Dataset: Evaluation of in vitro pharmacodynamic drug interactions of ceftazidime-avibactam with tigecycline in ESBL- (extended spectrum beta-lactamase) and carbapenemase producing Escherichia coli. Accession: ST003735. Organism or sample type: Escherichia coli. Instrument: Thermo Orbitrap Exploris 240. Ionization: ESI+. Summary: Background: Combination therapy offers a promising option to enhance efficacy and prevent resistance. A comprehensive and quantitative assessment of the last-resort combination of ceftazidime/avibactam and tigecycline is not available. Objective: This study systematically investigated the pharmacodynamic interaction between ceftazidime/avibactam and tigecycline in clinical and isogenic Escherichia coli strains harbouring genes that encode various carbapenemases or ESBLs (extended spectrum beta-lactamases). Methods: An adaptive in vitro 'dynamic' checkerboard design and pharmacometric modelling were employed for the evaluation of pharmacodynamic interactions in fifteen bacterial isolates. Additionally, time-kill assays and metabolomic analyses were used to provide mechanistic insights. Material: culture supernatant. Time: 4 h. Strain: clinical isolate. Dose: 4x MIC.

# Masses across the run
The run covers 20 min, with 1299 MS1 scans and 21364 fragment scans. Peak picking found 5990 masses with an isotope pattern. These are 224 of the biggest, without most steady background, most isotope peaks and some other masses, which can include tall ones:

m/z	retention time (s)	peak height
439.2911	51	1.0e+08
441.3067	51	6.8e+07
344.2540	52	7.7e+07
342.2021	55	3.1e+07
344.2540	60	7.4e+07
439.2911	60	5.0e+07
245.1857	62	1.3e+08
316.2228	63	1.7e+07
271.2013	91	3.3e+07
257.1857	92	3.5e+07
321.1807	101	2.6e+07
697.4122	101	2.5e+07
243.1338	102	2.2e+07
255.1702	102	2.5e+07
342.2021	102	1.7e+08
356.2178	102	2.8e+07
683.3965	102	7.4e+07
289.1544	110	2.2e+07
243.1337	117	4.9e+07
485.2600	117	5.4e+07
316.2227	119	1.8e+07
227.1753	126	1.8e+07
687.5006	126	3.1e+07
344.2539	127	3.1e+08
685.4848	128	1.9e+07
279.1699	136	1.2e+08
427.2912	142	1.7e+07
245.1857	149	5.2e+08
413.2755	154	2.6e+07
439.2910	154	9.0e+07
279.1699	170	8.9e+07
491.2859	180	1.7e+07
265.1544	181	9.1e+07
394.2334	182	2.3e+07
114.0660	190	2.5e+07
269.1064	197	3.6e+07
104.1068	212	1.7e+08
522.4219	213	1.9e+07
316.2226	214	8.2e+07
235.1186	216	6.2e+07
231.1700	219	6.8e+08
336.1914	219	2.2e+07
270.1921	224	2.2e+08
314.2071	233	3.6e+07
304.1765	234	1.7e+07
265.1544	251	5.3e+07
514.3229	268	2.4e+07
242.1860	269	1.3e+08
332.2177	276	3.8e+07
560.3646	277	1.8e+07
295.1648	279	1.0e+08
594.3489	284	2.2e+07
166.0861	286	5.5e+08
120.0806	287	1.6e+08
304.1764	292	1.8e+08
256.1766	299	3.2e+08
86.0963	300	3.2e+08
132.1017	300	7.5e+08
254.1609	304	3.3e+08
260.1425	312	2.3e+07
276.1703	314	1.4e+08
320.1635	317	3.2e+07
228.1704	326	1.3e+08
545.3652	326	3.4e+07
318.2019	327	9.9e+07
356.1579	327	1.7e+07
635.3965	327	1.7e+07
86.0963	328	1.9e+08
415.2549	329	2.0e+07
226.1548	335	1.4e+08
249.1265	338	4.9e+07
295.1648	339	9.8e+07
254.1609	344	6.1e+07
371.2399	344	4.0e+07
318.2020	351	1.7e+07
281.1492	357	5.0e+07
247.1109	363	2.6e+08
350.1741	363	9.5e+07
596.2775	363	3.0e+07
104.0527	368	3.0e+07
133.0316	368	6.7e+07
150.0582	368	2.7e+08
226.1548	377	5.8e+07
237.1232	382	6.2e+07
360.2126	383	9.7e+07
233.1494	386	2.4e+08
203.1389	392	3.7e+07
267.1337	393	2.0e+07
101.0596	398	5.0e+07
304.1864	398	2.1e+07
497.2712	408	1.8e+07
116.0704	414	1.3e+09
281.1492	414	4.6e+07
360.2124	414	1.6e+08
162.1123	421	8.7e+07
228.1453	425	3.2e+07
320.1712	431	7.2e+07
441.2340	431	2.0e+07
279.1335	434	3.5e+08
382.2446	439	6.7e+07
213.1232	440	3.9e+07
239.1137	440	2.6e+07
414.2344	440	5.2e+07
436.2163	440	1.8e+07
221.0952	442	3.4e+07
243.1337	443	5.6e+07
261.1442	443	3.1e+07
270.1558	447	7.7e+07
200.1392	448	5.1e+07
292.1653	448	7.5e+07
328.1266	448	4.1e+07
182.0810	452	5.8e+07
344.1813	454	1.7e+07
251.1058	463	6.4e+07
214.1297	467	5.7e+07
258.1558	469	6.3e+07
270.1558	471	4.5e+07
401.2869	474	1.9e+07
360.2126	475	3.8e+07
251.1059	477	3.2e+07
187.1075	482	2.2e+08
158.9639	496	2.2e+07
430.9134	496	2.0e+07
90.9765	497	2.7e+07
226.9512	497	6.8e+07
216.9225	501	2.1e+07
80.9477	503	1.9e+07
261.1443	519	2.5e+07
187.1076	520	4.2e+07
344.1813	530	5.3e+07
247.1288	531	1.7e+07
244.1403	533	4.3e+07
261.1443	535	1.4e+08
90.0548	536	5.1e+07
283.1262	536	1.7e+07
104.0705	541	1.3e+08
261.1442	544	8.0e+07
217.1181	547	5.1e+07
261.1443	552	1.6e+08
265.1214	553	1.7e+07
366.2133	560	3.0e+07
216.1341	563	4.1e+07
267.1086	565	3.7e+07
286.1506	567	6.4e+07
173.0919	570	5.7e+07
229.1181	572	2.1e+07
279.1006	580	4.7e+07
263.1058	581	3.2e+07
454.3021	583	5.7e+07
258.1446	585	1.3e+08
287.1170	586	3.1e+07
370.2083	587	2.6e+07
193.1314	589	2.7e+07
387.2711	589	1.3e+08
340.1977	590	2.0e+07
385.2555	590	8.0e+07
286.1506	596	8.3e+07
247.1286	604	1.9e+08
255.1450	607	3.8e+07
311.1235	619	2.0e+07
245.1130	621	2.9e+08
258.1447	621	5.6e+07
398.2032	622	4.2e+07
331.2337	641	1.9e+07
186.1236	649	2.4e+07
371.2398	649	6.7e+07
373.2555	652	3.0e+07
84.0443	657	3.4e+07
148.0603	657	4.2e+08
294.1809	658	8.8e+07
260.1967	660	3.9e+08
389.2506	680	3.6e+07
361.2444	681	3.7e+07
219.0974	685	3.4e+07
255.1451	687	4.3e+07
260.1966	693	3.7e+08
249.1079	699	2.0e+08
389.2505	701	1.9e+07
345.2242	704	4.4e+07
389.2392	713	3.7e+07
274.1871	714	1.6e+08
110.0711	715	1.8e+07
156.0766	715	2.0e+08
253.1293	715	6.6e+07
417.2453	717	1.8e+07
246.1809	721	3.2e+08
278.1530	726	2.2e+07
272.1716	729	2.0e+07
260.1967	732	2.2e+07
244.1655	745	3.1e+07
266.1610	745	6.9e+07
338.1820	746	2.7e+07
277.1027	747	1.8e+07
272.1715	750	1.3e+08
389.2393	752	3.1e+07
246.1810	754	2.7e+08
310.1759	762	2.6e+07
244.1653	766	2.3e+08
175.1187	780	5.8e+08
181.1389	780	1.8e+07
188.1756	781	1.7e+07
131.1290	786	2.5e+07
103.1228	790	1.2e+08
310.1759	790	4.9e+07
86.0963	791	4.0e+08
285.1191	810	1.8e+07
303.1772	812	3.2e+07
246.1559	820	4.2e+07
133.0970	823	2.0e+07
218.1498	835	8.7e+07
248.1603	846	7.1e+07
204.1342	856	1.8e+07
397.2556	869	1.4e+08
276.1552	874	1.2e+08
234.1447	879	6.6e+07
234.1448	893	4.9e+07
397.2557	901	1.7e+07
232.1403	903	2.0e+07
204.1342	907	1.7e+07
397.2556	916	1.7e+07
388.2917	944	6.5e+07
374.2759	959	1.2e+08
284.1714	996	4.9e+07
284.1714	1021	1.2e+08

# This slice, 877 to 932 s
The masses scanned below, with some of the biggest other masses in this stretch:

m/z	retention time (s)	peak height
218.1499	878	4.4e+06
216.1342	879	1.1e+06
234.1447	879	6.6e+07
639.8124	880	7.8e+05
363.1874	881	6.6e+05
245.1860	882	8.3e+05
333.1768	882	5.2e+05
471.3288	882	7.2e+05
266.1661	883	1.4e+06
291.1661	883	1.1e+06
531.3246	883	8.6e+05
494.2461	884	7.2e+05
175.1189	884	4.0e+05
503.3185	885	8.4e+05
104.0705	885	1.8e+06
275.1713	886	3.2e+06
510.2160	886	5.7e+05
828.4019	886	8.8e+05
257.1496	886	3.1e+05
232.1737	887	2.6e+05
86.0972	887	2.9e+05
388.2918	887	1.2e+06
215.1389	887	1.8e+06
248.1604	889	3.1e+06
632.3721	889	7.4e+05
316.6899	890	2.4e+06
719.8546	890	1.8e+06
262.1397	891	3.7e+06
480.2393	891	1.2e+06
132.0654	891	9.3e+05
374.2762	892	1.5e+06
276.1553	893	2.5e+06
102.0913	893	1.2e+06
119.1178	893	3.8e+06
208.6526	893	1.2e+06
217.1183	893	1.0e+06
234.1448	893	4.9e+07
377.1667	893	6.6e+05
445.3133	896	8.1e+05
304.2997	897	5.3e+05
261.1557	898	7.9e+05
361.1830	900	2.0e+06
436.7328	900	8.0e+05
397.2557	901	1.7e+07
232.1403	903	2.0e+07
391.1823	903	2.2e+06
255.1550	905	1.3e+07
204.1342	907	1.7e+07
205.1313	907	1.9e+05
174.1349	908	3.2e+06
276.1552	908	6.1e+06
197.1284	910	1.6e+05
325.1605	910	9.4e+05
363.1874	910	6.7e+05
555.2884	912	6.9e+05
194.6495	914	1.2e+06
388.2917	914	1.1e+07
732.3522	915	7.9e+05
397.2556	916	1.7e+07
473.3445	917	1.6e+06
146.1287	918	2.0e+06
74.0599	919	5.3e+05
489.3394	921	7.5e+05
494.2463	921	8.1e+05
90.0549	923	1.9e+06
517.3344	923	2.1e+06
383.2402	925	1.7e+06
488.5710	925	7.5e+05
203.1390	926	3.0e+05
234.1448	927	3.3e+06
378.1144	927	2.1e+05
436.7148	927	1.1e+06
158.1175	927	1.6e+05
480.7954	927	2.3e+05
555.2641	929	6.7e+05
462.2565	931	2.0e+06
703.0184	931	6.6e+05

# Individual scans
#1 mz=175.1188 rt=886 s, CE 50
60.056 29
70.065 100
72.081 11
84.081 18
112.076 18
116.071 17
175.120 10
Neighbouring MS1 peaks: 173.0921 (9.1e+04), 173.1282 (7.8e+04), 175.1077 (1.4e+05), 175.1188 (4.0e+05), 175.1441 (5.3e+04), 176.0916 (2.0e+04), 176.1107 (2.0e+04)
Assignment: [M+H]+ of C6H14N4O2, probably Arginine, NC(N)=NCCCC(N)C(=O)O.
Peaks:
175.120: precursor
116.071: C5H10NO2+ (piece *CCCC(N)C(=O)O)
84.081: C5H10N+ loss of CH5N3O2
72.081: C4H10N+
70.065: C4H8N+
Candidates for C6H14N4O2 [M+H]+, with the chance of each:
Arginine, NC(N)=NCCCC(N)C(=O)O: 0.79
not listed: 0.21

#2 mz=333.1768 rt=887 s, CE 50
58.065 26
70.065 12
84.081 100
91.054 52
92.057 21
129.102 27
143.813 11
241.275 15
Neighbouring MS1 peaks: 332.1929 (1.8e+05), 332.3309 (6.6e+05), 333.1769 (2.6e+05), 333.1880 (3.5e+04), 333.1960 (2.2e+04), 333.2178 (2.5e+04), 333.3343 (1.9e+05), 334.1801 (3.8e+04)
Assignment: C13H25N4O6+; most likely C13H24N4O6 as [M+H]+. No structure assigned. The spectrum may be mixed.
Peaks:
129.102: C6H13N2O+
91.054: C7H7+
84.081: C5H10N+
70.065: C4H8N+
58.065: C3H8N+

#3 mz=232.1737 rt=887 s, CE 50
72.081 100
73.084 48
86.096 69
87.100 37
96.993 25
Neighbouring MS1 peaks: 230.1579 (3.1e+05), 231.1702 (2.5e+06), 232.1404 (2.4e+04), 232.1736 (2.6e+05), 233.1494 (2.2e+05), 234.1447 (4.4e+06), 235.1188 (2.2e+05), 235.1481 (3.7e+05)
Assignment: Tentatively ValylIsoleucine, CCC(C)C(NC(=O)C(N)C(C)C)C(=O)O or a related isomer (C11H22N2O3, [M+H]+). What was isolated is the M+1 isotope of that ion.

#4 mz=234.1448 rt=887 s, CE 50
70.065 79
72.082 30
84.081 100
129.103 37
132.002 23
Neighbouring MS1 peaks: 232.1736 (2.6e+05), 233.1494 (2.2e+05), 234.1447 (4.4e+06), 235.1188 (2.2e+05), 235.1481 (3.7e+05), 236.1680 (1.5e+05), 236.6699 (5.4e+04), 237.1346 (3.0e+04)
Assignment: Tentatively Lysyl-serine, NCCCCC(N)C(=O)NC(CO)C(=O)O or a related isomer (C9H19N3O4, [M+H]+).
Peaks:
84.081: C5H10N+
72.082: C4H10N+
70.065: C4H8N+

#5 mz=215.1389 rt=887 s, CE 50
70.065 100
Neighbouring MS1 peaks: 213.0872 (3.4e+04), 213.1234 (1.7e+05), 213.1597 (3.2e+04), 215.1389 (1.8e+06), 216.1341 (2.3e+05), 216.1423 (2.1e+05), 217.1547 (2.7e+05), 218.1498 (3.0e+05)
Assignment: [M+H]+ of C10H18N2O3; probably H-Pro-Val-OH, CC(C)C(NC(=O)C1CCCN1)C(=O)O or a near isomer.
Peaks:
70.065: C4H8N+

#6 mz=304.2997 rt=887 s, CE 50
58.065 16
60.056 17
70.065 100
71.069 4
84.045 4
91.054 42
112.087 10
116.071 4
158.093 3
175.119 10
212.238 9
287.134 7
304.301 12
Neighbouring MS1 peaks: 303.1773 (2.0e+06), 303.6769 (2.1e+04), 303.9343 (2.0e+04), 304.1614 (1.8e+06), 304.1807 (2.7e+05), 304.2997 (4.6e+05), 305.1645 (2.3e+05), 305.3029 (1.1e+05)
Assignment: Tentatively Benzododecinium, CCCCCCCCCCCC[N+](C)(C)Cc1ccccc1 or a related isomer (C21H38N, [M]+). The spectrum may be mixed.
Peaks:
304.301: precursor
212.238: C14H30N+ loss of C7H8
91.054: C7H7+
70.065: C4H8N+
58.065: C3H8N+

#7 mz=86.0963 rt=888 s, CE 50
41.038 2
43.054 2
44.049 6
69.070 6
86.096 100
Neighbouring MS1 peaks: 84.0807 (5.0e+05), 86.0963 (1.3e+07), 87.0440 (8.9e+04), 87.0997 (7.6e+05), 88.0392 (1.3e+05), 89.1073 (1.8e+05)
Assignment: C5H12N+; most likely C5H11N as [M+H]+. No structure assigned.
Peaks:
86.096: precursor
69.070: C5H9+ loss of NH3
44.049: C2H6N+ loss of C3H6
43.054: C3H7+ loss of C2H5N
41.038: C3H5+ loss of C2H7N
Candidates for C5H11N [M+H]+, with the chance of each:
pentan-2-imine, CCCC(C)=N: 0.14
2-methylbutan-1-imine, CCC(C)C=N: 0.03
not listed: 0.83

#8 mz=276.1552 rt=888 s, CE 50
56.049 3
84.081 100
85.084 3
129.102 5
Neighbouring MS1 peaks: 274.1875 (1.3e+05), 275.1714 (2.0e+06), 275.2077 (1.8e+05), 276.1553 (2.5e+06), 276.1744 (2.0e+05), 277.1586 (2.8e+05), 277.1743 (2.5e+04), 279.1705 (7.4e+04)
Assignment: Tentatively lysylglutamic acid, NCCCCC(N)C(=O)NC(CCC(=O)O)C(=O)O or a related isomer (C11H21N3O5, [M+H]+). Likely class: Carboxylic acids and derivatives.
Peaks:
129.102: C6H13N2O+
84.081: C5H10N+

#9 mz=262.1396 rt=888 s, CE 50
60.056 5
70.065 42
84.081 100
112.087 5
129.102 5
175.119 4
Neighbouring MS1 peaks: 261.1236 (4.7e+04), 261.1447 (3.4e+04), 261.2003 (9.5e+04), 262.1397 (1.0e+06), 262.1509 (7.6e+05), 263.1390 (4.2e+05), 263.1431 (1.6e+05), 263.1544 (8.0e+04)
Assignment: Tentatively Alpha-Aspartyl-lysine, NCCCCC(NC(=O)C(N)CC(=O)O)C(=O)O or a related isomer (C10H19N3O5, [M+H]+). Likely class: Carboxylic acids and derivatives.
Peaks:
129.102: C6H13N2O+
112.087: C5H10N3+
84.081: C5H10N+
70.065: C4H8N+

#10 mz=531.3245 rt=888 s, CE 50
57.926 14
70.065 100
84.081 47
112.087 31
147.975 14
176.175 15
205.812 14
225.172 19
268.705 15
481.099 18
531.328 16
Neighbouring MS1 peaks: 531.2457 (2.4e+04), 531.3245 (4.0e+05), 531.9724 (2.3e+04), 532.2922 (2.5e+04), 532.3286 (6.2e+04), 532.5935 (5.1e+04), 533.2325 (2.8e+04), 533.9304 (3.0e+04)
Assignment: Fragments with one fitting formula: 112.087 C5H10N3+, 84.081 C5H10N+, 70.065 C4H8N+. Commonly read as 84.081 (lysine or pipecolate immonium), 70.065 (proline immonium), though other structures fit.

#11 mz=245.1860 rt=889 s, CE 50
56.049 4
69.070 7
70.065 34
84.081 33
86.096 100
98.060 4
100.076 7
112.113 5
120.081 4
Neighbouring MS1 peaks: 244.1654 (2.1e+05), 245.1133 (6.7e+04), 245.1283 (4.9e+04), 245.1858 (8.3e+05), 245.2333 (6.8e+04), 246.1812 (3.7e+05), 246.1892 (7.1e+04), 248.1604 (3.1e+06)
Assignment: Tentatively H-Leu-Ile-OH, CCC(C)C(NC(=O)C(N)CC(C)C)C(=O)O or a related isomer (C12H24N2O3, [M+H]+). Likely class: Carboxylic acids and derivatives.
Peaks:
120.081: C8H10N+
112.113: C7H14N+
100.076: C5H10NO+
98.060: C5H8NO+
86.096: C5H12N+
84.081: C5H10N+
70.065: C4H8N+
69.070: C5H9+

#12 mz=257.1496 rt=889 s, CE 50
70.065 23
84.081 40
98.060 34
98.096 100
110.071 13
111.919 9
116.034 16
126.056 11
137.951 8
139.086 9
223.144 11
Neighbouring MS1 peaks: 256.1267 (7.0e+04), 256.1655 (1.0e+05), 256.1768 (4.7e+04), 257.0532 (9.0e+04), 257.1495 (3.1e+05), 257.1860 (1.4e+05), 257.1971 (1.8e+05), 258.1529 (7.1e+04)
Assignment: C12H21N2O4+; most likely C12H20N2O4 as [M+H]+. No structure assigned. The spectrum may be mixed.
Peaks:
139.086: C7H11N2O+
116.034: C4H6NO3+
98.096: C6H12N+
98.060: C5H8NO+
84.081: C5H10N+
70.065: C4H8N+
Candidates for C12H20N2O4 [M+H]+, with the chance of each:
CCC(C)C(NC(=O)CN1CCCC1=O)C(=O)O: 0.10
CC(C)CC(NC(=O)C1CCCN1C=O)C(=O)O (in silico): 0.06
CCC(C)C(NC(=O)C1CCCN1C=O)C(=O)O (in silico): 0.05
CC(C)CC(NC(=O)CN1CCCC1=O)C(=O)O: 0.03
not listed: 0.76

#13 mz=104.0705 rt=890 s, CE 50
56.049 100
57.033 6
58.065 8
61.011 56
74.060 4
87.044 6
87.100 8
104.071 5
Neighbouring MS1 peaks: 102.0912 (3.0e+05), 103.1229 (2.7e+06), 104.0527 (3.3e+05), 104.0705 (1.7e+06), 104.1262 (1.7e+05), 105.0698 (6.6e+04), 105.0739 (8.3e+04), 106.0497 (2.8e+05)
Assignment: C4H10NO2+; most likely C4H9NO2 as [M+H]+. No structure assigned.
Peaks:
104.071: precursor
87.044: C4H7O2+ loss of NH3
58.065: C3H8N+ loss of CH2O2
57.033: C3H5O+ loss of CH5NO
56.049: C3H6N+ loss of CH4O2
Candidates for C4H9NO2 [M+H]+, with the chance of each:
(3-aminooxetan-3-yl)methanol, NC1(CO)COC1: 0.11
not listed: 0.89

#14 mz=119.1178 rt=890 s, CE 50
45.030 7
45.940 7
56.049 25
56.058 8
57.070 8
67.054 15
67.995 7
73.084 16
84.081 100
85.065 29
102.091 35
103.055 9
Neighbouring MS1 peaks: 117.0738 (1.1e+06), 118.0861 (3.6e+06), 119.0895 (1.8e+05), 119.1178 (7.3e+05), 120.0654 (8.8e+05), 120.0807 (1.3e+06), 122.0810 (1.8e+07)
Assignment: C5H15N2O+; most likely C5H14N2O as [M+H]+. No structure assigned.
Peaks:
102.091: C5H12NO+ loss of NH3
84.081: C5H10N+ loss of H2O + NH3
57.070: C4H9+ loss of CH6N2O
56.049: C3H6N+
Candidates for C5H14N2O [M+H]+, with the chance of each:
3-Hydroxycadaverine, NCCC(O)CCN: 0.10
1,4-diaminopentan-3-ol, CC(N)C(O)CCN: 0.04
not listed: 0.86

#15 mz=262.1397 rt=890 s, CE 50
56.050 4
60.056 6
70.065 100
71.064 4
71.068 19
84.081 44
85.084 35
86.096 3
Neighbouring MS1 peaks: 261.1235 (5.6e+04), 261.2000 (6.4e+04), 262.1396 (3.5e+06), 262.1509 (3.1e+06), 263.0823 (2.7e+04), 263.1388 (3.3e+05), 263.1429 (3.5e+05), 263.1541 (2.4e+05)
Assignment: Tentatively Alpha-Aspartyl-lysine, NCCCCC(NC(=O)C(N)CC(=O)O)C(=O)O or a related isomer (C10H19N3O5, [M+H]+). A better scan would help confirm this.
Peaks:
84.081: C5H10N+
70.065: C4H8N+

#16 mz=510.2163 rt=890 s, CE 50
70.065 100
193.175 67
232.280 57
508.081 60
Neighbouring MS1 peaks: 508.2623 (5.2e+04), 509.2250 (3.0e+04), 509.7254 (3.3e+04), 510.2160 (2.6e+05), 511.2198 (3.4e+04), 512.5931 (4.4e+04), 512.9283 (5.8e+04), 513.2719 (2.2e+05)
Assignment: Composition C18H36N7O6S2+; not identified further. A better scan would help confirm this.

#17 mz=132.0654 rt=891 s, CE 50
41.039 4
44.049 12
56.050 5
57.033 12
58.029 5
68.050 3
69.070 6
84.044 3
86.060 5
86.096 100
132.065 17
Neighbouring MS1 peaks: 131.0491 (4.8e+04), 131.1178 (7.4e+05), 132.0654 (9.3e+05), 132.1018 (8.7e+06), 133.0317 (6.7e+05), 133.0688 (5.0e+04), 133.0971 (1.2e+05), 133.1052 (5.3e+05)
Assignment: Composition C5H10NO3+; not identified further. Much of the strong signal is not assigned to this ion. The spectrum may be mixed.

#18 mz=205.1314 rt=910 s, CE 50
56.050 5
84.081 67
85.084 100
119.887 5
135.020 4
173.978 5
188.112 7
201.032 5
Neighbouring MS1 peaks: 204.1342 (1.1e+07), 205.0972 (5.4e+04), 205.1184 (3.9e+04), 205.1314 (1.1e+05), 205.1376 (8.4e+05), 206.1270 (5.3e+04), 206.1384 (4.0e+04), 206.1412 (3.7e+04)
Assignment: Fragments with one fitting formula: 84.081 C5H10N+, 56.050 C3H6N+. Commonly read as 84.081 (lysine or pipecolate immonium), though other structures fit. The spectrum may be mixed.

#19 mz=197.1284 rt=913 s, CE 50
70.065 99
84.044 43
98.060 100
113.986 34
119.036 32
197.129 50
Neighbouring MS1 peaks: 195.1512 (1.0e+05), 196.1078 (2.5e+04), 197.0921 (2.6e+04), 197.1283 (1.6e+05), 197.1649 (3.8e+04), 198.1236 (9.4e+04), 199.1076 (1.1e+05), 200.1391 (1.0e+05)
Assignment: Composition C10H17N2O2+; not identified further. Possibly formed in the source.
Peaks:
197.129: precursor
119.036: C7H5NO+•
98.060: C5H8NO+ loss of C5H9NO
84.044: C4H6NO+
70.065: C4H8N+

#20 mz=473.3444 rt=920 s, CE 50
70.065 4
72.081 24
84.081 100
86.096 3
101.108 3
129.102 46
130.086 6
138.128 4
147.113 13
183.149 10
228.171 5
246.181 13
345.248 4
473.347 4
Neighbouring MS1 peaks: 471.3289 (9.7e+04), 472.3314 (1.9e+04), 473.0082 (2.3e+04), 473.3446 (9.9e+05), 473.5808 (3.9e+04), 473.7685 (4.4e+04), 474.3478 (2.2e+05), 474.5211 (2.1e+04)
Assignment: C22H45N6O5+; most likely C22H44N6O5 as [M+H]+. No structure assigned.
Peaks:
473.347: precursor
246.181: C11H24N3O3+
228.171: C11H22N3O2+
183.149: C10H19N2O+
147.113: C6H15N2O2+
138.128: C9H16N+
130.086: C6H12NO2+
129.102: C6H13N2O+
84.081: C5H10N+
72.081: C4H10N+
70.065: C4H8N+
Candidates for C22H44N6O5 [M+H]+, with the chance of each:
CC(C)C(NC(=O)C(N)CCCCN)C(=O)NC(C(=O)NC(CCCCN)C(=O)O)C(C)C (in silico): 0.21
not listed: 0.79

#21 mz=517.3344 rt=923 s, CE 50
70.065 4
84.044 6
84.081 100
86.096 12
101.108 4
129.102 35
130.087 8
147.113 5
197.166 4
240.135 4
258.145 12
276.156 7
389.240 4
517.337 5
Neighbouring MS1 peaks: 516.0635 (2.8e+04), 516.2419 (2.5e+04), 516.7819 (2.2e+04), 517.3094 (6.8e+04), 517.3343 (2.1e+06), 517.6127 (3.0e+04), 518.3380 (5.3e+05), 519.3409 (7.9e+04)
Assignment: C23H45N6O7+; most likely C23H44N6O7 as [M+H]+. No structure assigned.
Peaks:
517.337: precursor
258.145: C11H20N3O4+
197.166: C11H21N2O+
147.113: C6H15N2O2+
130.087: C6H12NO2+
129.102: C6H13N2O+
86.096: C5H12N+
84.081: C5H10N+
84.044: C4H6NO+

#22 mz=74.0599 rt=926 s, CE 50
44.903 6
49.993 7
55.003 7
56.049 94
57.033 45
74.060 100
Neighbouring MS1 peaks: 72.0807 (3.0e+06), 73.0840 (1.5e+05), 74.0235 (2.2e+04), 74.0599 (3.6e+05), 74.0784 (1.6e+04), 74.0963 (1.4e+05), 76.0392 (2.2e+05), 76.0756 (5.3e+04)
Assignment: Composition C3H8NO+; not identified further.
Peaks:
74.060: precursor
57.033: C3H5O+ loss of NH3
56.049: C3H6N+ loss of H2O
Candidates for C3H7NO [M+H]+, with the chance of each:
Propanamide, CCC(N)=O: 0.08
2-aminoprop-2-en-1-ol, C=C(N)CO: 0.08
N-Methylacetamide, CNC(C)=O: 0.08
Aminoacetone, CC(=O)CN: 0.08
3-aminoprop-2-en-1-ol, NC=CCO: 0.07
not listed: 0.61

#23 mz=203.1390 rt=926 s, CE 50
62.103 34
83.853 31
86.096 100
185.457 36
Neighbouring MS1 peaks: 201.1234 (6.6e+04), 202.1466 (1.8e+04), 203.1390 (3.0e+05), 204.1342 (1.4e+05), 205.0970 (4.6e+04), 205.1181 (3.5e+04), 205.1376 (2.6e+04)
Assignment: Composition C9H19N2O3+; not identified further. A better scan would help confirm this. Much of the strong signal is not assigned to this ion.

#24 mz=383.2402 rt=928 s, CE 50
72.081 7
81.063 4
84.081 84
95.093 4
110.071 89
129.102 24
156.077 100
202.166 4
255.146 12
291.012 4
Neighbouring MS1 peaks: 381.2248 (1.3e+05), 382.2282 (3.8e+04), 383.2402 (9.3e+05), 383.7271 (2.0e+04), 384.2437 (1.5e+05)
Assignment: Tentatively CC(C)C(NC(=O)C(N)CCCCN)C(=O)NC(Cc1cnc[nH]1)C(=O)O or a related isomer (C17H30N6O4, [M+H]+). Likely class: Polypeptides.
Peaks:
255.146: C11H19N4O3+
156.077: C6H10N3O2+
129.102: C6H13N2O+
110.071: C5H8N3+
84.081: C5H10N+
72.081: C4H10N+

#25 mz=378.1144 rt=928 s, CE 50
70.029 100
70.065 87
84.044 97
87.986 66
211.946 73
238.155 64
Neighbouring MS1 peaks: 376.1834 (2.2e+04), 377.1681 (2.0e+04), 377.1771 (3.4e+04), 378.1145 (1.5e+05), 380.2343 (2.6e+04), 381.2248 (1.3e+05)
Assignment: C13H20N3O10+; most likely C13H19N3O10 as [M+H]+. No structure assigned. A better scan would help confirm this.
Peaks:
84.044: C4H6NO+
70.065: C4H8N+
70.029: C3H4NO+
Candidates for C13H19N3O10 [M+H]+, with the chance of each:
Asp-Asp-Glu, NC(CC(=O)O)C(=O)NC(CC(=O)O)C(=O)NC(CCC(=O)O)C(=O)O: 0.27
Asp-Glu-Asp, NC(CC(=O)O)C(=O)NC(CCC(=O)O)C(=O)NC(CC(=O)O)C(=O)O: 0.08
NC(CC(=O)OC(=O)CCC(N)C(=O)OC(=O)CC(N)C(=O)O)C(=O)O: 0.06
not listed: 0.59

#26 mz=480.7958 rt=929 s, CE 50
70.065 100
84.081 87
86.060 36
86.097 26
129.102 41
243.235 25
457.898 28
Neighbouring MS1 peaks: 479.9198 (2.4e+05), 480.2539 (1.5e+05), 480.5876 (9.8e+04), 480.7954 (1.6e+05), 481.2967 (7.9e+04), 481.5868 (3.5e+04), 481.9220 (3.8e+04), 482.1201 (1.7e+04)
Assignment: Fragments with one fitting formula: 129.102 C6H13N2O+, 86.097 C5H12N+, 86.060 C4H8NO+, 84.081 C5H10N+, 70.065 C4H8N+. Commonly read as 86.097 (leucine or isoleucine immonium), 84.081 (lysine or pipecolate immonium), 70.065 (proline immonium), though other structures fit.

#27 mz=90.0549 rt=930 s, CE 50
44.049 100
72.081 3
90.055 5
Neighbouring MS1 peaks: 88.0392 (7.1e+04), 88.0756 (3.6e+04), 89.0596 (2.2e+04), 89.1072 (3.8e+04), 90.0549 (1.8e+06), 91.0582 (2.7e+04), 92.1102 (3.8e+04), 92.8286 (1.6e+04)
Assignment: [M+H]+ of C3H7NO2; best candidate, uncertain: Alanine, CC(N)C(=O)O.
Peaks:
90.055: precursor
44.049: C2H6N+ loss of CH2O2
Candidates for C3H7NO2 [M+H]+, with the chance of each:
Alanine, CC(N)C(=O)O: 0.51
Sarcosine, CNCC(=O)O: 0.13
not listed: 0.36

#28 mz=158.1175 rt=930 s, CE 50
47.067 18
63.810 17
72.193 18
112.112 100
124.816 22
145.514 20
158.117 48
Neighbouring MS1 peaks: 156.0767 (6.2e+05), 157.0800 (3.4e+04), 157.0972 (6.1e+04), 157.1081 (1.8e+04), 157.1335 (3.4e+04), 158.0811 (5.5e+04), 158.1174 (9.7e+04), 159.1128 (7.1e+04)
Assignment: C8H16NO2+; most likely C8H15NO2 as [M+H]+. No structure assigned. Likely class: Carboxylic acids and derivatives. A better scan would help confirm this.
Peaks:
158.117: precursor
112.112: C7H14N+ loss of CH2O2

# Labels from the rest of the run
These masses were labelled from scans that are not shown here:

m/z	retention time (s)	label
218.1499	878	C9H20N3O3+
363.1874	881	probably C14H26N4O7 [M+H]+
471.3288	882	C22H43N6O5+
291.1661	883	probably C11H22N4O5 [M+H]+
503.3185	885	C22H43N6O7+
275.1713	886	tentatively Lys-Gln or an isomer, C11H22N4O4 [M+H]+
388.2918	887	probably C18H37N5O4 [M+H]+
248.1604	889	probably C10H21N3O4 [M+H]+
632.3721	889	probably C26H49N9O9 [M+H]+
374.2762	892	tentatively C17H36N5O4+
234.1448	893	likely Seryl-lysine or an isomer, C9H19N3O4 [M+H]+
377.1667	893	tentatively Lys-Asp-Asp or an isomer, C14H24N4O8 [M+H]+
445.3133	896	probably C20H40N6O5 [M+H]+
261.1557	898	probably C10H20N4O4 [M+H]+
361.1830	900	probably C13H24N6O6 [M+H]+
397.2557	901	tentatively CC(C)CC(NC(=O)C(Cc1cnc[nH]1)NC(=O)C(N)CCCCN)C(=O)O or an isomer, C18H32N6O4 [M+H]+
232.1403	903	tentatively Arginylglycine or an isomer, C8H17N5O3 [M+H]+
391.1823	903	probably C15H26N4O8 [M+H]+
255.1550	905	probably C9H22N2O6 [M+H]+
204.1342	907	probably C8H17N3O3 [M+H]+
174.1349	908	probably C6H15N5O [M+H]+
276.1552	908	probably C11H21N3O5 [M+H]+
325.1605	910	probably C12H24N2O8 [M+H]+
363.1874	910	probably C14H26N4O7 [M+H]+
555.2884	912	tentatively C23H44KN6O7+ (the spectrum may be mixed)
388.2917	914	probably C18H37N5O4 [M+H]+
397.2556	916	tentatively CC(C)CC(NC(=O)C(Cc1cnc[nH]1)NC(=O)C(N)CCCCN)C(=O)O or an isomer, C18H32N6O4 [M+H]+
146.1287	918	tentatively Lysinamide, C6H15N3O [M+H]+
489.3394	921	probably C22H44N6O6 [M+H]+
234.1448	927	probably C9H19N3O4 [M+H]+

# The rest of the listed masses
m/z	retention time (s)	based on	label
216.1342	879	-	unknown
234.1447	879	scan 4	tentatively Lysyl-serine or an isomer, C9H19N3O4 [M+H]+
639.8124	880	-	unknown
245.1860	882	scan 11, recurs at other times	tentatively H-Leu-Ile-OH or an isomer, C12H24N2O3 [M+H]+ (perhaps background, or a peak's tail)
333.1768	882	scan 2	probably C13H24N4O6 [M+H]+ (the spectrum may be mixed)
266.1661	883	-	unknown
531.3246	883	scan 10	unknown
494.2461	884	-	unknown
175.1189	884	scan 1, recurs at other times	likely Arginine, C6H14N4O2 [M+H]+ (perhaps background, or a peak's tail)
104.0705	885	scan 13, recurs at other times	probably C4H9NO2 [M+H]+ (perhaps background, or a peak's tail)
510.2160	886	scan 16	probably C18H36N7O6S2+
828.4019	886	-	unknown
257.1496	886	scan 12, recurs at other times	probably C12H20N2O4 [M+H]+ (the spectrum may be mixed) (perhaps background, or a peak's tail)
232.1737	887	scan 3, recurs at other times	perhaps an isotope peak of C11H23N2O3+ (perhaps background, or a peak's tail)
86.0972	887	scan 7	probably C5H11N [M+H]+
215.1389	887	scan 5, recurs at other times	likely H-Pro-Val-OH or an isomer, C10H18N2O3 [M+H]+ (perhaps background, or a peak's tail)
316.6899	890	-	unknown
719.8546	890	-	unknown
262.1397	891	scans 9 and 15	tentatively Alpha-Aspartyl-lysine or an isomer, C10H19N3O5 [M+H]+
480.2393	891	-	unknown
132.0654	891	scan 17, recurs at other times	probably C5H10NO3+ (the spectrum may be mixed) (perhaps background, or a peak's tail)
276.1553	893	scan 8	tentatively lysylglutamic acid or an isomer, C11H21N3O5 [M+H]+
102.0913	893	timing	probably [M+H-NH3]+ of the molecule that gives 119.1178 (C5H14N2O)
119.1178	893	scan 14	probably C5H14N2O [M+H]+
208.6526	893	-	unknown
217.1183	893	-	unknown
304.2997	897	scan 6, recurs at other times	tentatively Benzododecinium or an isomer, C21H38N [M]+ (the spectrum may be mixed), usually a lab contaminant (perhaps background, or a peak's tail)
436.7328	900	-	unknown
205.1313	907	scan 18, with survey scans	probably an isotope peak of 204.1342
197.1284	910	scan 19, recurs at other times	C10H17N2O2+ (perhaps background, or a peak's tail)
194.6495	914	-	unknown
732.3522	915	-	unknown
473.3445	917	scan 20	probably C22H44N6O5 [M+H]+
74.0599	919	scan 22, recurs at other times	C3H8NO+ (perhaps background, or a peak's tail)
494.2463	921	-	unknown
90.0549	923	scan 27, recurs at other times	tentatively Alanine, C3H7NO2 [M+H]+ (perhaps background, or a peak's tail)
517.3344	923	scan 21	probably C23H44N6O7 [M+H]+
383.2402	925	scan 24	tentatively CC(C)C(NC(=O)C(N)CCCCN)C(=O)NC(Cc1cnc[nH]1)C(=O)O or an isomer, C17H30N6O4 [M+H]+
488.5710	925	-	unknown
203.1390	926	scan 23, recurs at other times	probably C9H19N2O3+ (the spectrum may be mixed) (perhaps background, or a peak's tail)
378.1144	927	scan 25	probably C13H19N3O10 [M+H]+
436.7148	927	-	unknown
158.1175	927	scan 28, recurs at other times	probably C8H15NO2 [M+H]+ (perhaps background, or a peak's tail)
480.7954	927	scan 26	unknown
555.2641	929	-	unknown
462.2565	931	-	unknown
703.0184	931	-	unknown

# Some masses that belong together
- At 893 s, 2 masses probably come from one molecule, C5H14N2O: 119.1178 [M+H]+ and 102.0913 [M+H-NH3]+.